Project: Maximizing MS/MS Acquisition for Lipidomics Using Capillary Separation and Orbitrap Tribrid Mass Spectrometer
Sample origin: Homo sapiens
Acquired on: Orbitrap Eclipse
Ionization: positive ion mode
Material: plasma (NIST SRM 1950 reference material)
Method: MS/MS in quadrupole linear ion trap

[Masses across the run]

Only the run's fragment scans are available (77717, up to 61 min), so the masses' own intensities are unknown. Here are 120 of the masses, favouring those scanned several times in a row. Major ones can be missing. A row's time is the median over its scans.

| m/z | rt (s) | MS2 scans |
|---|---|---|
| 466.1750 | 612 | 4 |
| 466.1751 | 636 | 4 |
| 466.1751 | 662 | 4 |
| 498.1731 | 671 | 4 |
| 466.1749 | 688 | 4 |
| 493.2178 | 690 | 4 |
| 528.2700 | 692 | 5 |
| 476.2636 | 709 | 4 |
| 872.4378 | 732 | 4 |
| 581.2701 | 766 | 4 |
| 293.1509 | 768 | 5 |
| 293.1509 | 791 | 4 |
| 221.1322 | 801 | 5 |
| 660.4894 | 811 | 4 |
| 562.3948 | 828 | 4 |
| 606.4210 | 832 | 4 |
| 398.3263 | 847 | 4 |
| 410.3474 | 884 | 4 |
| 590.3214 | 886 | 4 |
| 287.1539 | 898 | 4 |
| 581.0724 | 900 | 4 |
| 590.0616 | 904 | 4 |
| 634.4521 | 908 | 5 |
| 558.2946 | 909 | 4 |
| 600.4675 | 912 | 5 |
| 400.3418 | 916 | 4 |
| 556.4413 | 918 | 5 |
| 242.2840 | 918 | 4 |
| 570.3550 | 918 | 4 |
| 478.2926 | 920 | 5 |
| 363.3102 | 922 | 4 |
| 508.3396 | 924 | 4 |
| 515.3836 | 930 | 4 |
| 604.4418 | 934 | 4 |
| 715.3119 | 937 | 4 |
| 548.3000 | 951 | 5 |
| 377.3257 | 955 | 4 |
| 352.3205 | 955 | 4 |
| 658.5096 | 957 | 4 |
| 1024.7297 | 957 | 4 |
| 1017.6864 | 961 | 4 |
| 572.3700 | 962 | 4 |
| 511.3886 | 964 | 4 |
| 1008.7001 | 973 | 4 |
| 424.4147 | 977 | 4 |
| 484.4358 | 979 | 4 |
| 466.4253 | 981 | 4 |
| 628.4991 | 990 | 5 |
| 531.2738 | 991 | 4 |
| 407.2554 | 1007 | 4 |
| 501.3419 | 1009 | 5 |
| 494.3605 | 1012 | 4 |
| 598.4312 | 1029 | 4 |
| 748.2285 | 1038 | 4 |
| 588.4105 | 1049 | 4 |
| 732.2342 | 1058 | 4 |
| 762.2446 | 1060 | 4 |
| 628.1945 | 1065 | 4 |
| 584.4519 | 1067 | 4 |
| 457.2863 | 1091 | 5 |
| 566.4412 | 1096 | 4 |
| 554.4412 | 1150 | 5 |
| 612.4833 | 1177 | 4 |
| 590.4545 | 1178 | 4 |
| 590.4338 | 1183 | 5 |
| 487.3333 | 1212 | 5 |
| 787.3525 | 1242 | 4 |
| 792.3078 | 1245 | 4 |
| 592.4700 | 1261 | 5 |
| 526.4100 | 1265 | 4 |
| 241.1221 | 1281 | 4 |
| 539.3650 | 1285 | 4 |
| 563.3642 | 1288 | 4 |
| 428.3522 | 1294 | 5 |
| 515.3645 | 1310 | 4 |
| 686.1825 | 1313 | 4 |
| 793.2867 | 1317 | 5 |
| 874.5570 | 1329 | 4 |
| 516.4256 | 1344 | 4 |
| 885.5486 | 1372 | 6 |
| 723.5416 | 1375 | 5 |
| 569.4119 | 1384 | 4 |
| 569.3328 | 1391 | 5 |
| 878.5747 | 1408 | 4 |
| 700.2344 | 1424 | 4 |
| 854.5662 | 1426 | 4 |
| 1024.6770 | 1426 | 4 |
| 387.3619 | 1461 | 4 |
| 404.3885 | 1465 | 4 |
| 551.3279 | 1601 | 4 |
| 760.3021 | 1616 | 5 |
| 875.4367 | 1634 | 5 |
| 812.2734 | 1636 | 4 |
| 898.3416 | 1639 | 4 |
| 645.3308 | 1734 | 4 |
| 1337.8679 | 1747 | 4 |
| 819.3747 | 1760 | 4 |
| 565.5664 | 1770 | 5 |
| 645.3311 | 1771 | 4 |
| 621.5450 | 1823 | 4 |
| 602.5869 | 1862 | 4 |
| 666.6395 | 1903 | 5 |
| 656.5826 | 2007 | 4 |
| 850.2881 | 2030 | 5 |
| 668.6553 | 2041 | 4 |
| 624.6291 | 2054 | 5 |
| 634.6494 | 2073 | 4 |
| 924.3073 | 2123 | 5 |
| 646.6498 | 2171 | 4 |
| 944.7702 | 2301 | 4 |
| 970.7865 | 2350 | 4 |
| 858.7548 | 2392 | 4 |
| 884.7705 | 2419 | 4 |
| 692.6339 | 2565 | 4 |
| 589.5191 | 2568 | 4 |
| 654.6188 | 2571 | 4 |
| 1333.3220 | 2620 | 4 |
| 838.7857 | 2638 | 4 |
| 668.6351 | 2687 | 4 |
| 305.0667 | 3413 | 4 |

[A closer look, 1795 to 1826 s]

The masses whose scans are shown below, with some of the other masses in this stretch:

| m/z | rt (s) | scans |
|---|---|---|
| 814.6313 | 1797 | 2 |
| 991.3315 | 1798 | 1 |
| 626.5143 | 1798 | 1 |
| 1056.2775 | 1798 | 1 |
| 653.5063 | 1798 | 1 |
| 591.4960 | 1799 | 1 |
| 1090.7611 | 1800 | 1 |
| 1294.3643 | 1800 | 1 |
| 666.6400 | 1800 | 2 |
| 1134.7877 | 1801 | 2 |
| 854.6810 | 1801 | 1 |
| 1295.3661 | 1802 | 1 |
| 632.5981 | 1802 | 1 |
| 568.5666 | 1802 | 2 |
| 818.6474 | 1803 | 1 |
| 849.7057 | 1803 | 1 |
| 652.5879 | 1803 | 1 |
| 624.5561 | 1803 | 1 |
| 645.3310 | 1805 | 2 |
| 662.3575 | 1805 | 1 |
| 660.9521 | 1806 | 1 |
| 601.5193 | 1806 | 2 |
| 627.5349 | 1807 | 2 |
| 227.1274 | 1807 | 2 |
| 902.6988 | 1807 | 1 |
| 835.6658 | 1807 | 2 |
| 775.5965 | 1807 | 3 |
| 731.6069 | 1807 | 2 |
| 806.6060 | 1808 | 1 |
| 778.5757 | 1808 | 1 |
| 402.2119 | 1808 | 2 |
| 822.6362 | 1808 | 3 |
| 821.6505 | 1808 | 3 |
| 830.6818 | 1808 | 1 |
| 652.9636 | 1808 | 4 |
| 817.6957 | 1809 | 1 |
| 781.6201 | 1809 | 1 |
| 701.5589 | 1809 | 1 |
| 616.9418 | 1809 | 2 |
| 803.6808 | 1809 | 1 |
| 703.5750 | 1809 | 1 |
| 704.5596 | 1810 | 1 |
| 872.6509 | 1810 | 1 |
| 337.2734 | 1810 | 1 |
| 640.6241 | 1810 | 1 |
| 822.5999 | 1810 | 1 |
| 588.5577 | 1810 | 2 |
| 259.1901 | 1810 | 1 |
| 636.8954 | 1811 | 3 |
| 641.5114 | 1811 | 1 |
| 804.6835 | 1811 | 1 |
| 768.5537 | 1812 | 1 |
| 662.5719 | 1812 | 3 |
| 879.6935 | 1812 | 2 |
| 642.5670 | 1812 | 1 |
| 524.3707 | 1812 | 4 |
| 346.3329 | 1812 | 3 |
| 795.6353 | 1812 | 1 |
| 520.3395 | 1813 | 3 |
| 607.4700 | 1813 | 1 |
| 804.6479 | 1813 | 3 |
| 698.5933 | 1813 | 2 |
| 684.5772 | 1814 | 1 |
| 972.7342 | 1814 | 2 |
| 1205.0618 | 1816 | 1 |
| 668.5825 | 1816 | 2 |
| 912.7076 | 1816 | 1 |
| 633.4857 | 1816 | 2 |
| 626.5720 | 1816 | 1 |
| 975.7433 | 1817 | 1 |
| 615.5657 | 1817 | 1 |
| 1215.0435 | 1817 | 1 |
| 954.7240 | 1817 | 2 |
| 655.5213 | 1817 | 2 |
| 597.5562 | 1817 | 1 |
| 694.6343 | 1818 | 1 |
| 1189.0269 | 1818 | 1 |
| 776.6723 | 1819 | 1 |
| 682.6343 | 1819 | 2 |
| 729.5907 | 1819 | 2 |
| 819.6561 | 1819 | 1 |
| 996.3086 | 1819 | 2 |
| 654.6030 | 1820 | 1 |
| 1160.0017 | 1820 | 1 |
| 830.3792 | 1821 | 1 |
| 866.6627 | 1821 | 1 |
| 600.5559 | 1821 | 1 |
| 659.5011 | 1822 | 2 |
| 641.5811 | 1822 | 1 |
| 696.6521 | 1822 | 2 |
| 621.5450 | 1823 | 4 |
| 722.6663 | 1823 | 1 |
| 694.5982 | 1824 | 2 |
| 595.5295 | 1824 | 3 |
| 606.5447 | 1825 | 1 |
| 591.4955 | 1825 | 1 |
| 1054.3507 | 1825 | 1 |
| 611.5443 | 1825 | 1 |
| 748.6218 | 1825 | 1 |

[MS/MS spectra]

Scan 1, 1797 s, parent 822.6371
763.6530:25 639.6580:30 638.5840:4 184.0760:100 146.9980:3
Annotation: Lipid PC O-40:5 (C48H88NO7P, [M+H]+); chains and positions are not fixed.
Fragment ions:
184.0760: C12H10NO+
638.5840: C43H76NO2+

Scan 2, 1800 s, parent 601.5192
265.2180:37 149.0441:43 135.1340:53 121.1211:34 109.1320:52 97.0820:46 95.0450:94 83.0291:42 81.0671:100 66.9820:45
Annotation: Tentative composition C39H69O4+.

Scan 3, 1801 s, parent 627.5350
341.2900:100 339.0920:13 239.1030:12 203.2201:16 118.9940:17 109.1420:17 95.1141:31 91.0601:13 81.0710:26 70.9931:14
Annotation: Tentative composition C41H71O4+.

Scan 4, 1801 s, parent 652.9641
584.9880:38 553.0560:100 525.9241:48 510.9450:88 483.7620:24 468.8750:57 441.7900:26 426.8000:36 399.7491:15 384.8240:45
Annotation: Likely inorganic or metal-containing ion.

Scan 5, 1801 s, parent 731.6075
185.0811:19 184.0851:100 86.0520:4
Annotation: Tentative composition C41H84N2O6P+.

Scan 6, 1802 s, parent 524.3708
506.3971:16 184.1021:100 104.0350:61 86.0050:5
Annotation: Ion formula C26H55NO7P+; adduct and structure open. A better scan would help confirm this.

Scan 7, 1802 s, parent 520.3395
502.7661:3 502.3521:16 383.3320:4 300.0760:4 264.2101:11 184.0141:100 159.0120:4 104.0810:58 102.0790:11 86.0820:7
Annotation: Ion formula C26H51NO7P+; adduct and structure open. A better scan would help confirm this.

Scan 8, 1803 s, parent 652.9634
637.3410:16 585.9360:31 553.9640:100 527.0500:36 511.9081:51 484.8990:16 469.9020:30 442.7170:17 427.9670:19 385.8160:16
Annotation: Likely inorganic or metal-containing ion.

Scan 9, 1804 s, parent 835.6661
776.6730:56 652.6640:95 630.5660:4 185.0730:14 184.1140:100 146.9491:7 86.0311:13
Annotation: Ion formula C47H93N2NaO6P+; adduct and structure open. A better scan would help confirm this.

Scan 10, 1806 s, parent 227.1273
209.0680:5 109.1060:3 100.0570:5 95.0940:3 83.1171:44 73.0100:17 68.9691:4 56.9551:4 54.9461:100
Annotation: Tentative composition C12H19O4+. A better scan would help confirm this. Some main peaks are unassigned, so the spectrum may be mixed.

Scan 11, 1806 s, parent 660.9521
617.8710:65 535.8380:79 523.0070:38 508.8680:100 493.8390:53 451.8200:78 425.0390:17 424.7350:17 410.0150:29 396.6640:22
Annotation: Likely inorganic or metal-containing ion.

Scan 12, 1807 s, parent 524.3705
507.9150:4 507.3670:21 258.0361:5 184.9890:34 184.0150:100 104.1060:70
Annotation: Ion formula C26H55NO7P+; adduct and structure open.
Fragment ions:
104.1060: C5H14NO+
184.0150: C7H7NO3P+

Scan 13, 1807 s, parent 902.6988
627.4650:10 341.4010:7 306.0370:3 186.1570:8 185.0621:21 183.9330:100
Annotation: Tentative composition C54H97NO7P+. A better scan would help confirm this. Some main peaks are unassigned, so the spectrum may be mixed.

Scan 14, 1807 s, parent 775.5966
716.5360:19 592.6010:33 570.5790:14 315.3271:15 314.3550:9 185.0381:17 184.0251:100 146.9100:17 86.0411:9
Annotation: Ion formula C42H84N2O8P+; adduct and structure open.

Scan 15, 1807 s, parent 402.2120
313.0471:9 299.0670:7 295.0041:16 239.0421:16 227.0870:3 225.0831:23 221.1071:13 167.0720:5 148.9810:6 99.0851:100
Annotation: Likely siloxane background ion. A better scan would help confirm this.

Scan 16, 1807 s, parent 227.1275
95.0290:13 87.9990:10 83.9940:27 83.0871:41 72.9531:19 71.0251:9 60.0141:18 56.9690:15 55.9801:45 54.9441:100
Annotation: Ion formula C12H19O4+; adduct and structure open. A better scan would help confirm this. Some main peaks are unassigned, so the spectrum may be mixed.

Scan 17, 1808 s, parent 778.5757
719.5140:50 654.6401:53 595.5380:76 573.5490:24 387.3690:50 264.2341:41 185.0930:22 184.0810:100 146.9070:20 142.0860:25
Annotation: Tentative composition C45H81NO7P+. A better scan would help confirm this.

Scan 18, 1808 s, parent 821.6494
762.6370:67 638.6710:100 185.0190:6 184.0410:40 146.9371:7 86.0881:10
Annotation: Ion C46H91N2NaO6P+, likely [M+Na]+ of C46H91N2O6P; structure open. A better scan would help confirm this.

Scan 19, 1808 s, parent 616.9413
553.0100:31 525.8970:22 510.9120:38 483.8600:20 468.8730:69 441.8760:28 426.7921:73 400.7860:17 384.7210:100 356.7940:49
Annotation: Likely inorganic or metal-containing ion.

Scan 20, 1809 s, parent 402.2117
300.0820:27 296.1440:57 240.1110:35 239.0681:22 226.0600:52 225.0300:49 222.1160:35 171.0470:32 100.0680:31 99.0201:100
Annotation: Likely siloxane background ion. A better scan would help confirm this.

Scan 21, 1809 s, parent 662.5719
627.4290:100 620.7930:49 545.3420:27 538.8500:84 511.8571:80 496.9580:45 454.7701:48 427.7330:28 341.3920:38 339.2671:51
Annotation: Tentative composition C41H76NO5+. Some main peaks are unassigned, so the spectrum may be mixed.

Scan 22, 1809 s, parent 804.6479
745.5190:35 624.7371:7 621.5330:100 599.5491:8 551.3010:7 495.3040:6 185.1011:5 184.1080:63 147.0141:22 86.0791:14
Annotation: Tentative composition C45H91NO8P+.
Fragment ions:
599.5491: C37H76O3P+
621.5330: C38H71NO5+•

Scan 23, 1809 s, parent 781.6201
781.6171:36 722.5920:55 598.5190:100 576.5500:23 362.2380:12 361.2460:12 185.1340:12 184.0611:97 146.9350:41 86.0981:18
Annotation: Tentatively the lipid SM 38:1;O2 (C43H87N2O6P, [M+Na]+).
Fragment ions:
576.5500: C41H70N+
781.6171: precursor

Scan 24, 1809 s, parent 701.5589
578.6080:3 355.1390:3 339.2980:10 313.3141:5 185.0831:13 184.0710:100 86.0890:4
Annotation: Tentative composition C39H78N2O6P+. Some main peaks are unassigned, so the spectrum may be mixed.

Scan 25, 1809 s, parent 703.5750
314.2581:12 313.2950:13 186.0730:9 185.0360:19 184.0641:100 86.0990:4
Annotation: Tentative composition C39H80N2O6P+.
Fragment ions:
185.0360: C8H10O3P+

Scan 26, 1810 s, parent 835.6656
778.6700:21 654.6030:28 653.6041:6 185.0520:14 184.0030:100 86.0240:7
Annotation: Tentative composition C47H93N2NaO6P+. A better scan would help confirm this.

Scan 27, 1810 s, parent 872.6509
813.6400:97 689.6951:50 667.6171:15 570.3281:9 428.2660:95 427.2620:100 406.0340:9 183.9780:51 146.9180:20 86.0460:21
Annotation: Tentative composition C50H92NNaO7P+. A better scan would help confirm this.
Fragment ions:
427.2620: C30H35O2+
667.6171: C49H79+

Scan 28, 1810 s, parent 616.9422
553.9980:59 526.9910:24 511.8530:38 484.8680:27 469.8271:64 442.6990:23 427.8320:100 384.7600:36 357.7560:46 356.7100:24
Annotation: Likely inorganic or metal-containing ion.

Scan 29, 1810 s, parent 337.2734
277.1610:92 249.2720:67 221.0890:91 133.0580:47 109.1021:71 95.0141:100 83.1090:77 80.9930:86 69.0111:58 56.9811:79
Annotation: Tentative composition C21H37O3+. Some main peaks are unassigned, so the spectrum may be mixed.

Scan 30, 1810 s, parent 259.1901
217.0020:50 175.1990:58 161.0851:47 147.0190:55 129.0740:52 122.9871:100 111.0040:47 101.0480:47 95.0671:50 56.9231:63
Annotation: Unknown.

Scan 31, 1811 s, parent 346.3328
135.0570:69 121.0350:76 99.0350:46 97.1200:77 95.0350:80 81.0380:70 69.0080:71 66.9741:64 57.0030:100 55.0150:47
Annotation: Not annotated.

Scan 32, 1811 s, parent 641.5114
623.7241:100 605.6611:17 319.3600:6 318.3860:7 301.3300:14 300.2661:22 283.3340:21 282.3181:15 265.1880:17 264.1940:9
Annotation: Tentative composition C39H70NaO5+. Another ion of the same compound would help confirm this.

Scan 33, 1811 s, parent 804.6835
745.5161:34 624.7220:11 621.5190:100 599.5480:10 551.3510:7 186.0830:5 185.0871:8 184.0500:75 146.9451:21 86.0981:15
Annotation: Tentative composition C46H95NO7P+.

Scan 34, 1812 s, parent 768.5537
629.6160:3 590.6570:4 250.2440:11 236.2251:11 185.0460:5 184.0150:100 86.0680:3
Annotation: Ion C43H79NO8P+, likely [M+H]+ of C43H78NO8P; structure open.
Fragment ions:
184.0150: C7H7NO3P+

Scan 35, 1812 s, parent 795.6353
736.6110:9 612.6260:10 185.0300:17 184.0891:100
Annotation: Tentatively the lipid SM 39:1;O2 (C44H89N2O6P, [M+Na]+). Another ion of the same compound would help confirm this.
Fragment ions:
612.6260: C39H82NO3+

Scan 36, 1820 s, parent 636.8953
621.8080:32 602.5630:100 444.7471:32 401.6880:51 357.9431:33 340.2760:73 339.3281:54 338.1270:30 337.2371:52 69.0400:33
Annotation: Likely inorganic or metal-containing ion.

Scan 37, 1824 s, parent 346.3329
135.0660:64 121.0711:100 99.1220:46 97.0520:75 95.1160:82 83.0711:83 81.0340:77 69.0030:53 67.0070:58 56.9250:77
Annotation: Unassigned.

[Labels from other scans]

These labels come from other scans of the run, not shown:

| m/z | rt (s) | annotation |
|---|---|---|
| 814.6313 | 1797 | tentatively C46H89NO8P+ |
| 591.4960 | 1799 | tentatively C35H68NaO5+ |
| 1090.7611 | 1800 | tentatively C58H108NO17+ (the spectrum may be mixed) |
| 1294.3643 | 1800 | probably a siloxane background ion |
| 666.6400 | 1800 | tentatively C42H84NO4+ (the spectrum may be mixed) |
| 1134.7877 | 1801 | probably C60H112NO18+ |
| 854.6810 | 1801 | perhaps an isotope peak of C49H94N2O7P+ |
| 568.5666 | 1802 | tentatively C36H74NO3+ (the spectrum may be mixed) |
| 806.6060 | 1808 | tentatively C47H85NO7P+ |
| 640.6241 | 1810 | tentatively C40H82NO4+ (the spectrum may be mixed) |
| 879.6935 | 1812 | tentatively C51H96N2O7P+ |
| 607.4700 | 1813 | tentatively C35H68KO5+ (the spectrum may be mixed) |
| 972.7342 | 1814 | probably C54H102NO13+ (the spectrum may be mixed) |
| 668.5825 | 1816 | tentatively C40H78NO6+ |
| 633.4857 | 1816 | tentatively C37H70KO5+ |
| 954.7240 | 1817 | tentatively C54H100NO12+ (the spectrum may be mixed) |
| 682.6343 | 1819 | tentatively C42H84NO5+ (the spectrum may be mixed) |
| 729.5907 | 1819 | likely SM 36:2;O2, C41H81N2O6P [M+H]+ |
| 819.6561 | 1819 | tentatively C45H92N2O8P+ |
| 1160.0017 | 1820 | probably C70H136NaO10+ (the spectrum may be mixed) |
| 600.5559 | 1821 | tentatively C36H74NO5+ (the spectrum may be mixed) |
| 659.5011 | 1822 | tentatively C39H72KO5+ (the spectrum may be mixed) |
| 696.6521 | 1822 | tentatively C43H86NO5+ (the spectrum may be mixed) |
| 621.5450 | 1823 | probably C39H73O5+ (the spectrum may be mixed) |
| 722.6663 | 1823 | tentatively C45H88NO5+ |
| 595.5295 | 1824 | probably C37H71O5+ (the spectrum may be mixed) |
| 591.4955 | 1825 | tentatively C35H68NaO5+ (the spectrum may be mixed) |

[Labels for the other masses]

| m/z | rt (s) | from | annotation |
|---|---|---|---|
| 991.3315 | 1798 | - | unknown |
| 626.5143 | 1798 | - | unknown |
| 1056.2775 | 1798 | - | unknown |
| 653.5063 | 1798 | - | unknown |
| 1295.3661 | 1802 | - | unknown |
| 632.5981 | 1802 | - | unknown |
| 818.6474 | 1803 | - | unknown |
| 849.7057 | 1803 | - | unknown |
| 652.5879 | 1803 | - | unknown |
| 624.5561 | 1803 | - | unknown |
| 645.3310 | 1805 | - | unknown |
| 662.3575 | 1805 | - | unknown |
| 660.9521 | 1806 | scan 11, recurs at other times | probably an inorganic or metal-containing ion (perhaps background, or a peak's tail) |
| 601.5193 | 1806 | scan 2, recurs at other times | tentatively C39H69O4+ (perhaps background, or a peak's tail) |
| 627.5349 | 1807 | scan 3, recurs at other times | tentatively C41H71O4+ (perhaps background, or a peak's tail) |
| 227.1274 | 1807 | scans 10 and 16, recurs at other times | tentatively C12H19O4+ (the spectrum may be mixed) (perhaps background, or a peak's tail) |
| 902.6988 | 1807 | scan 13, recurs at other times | tentatively C54H97NO7P+ (the spectrum may be mixed) (perhaps background, or a peak's tail) |
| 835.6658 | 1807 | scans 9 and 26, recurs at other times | probably C47H93N2NaO6P+ (perhaps background, or a peak's tail) |
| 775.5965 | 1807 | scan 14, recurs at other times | probably C42H84N2O8P+ (perhaps background, or a peak's tail) |
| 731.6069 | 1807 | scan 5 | tentatively C41H84N2O6P+ |
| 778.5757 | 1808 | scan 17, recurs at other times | tentatively C45H81NO7P+ (perhaps background, or a peak's tail) |
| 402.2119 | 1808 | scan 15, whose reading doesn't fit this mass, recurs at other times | unknown (perhaps background, or a peak's tail) |
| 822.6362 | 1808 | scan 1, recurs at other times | PC O-40:5, C48H88NO7P [M+H]+ (perhaps background, or a peak's tail) |
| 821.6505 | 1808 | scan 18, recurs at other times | probably C46H91N2O6P [M+Na]+ (perhaps background, or a peak's tail) |
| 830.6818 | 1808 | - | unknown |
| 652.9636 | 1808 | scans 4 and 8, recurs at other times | probably an inorganic or metal-containing ion (perhaps background, or a peak's tail) |
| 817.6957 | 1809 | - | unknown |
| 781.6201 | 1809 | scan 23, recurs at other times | tentatively SM 38:1;O2, C43H87N2O6P [M+Na]+ (perhaps background, or a peak's tail) |
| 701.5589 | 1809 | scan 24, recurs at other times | tentatively C39H78N2O6P+ (the spectrum may be mixed) (perhaps background, or a peak's tail) |
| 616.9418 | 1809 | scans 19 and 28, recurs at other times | probably an inorganic or metal-containing ion (perhaps background, or a peak's tail) |
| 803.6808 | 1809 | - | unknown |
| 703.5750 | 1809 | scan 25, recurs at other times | tentatively C39H80N2O6P+ (perhaps background, or a peak's tail) |
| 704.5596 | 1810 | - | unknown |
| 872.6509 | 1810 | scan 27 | tentatively C50H92NNaO7P+ |
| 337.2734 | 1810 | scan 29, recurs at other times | tentatively C21H37O3+ (the spectrum may be mixed) (perhaps background, or a peak's tail) |
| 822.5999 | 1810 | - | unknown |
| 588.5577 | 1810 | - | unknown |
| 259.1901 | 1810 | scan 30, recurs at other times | unknown (perhaps background, or a peak's tail) |
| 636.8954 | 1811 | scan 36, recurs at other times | probably an inorganic or metal-containing ion (perhaps background, or a peak's tail) |
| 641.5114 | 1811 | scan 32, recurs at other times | tentatively C39H70NaO5+ (perhaps background, or a peak's tail) |
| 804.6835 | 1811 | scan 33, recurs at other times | tentatively C46H95NO7P+ (perhaps background, or a peak's tail) |
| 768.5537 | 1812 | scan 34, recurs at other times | probably C43H78NO8P [M+H]+ (perhaps background, or a peak's tail) |
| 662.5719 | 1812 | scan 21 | tentatively C41H76NO5+ (the spectrum may be mixed) |
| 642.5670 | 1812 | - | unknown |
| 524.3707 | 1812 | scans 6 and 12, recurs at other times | probably C26H55NO7P+ (perhaps background, or a peak's tail) |
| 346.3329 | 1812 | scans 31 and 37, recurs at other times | unknown (perhaps background, or a peak's tail) |
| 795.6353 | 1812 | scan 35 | tentatively SM 39:1;O2, C44H89N2O6P [M+Na]+ |
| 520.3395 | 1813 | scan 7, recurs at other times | probably C26H51NO7P+ (perhaps background, or a peak's tail) |
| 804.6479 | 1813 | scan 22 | tentatively C45H91NO8P+ |
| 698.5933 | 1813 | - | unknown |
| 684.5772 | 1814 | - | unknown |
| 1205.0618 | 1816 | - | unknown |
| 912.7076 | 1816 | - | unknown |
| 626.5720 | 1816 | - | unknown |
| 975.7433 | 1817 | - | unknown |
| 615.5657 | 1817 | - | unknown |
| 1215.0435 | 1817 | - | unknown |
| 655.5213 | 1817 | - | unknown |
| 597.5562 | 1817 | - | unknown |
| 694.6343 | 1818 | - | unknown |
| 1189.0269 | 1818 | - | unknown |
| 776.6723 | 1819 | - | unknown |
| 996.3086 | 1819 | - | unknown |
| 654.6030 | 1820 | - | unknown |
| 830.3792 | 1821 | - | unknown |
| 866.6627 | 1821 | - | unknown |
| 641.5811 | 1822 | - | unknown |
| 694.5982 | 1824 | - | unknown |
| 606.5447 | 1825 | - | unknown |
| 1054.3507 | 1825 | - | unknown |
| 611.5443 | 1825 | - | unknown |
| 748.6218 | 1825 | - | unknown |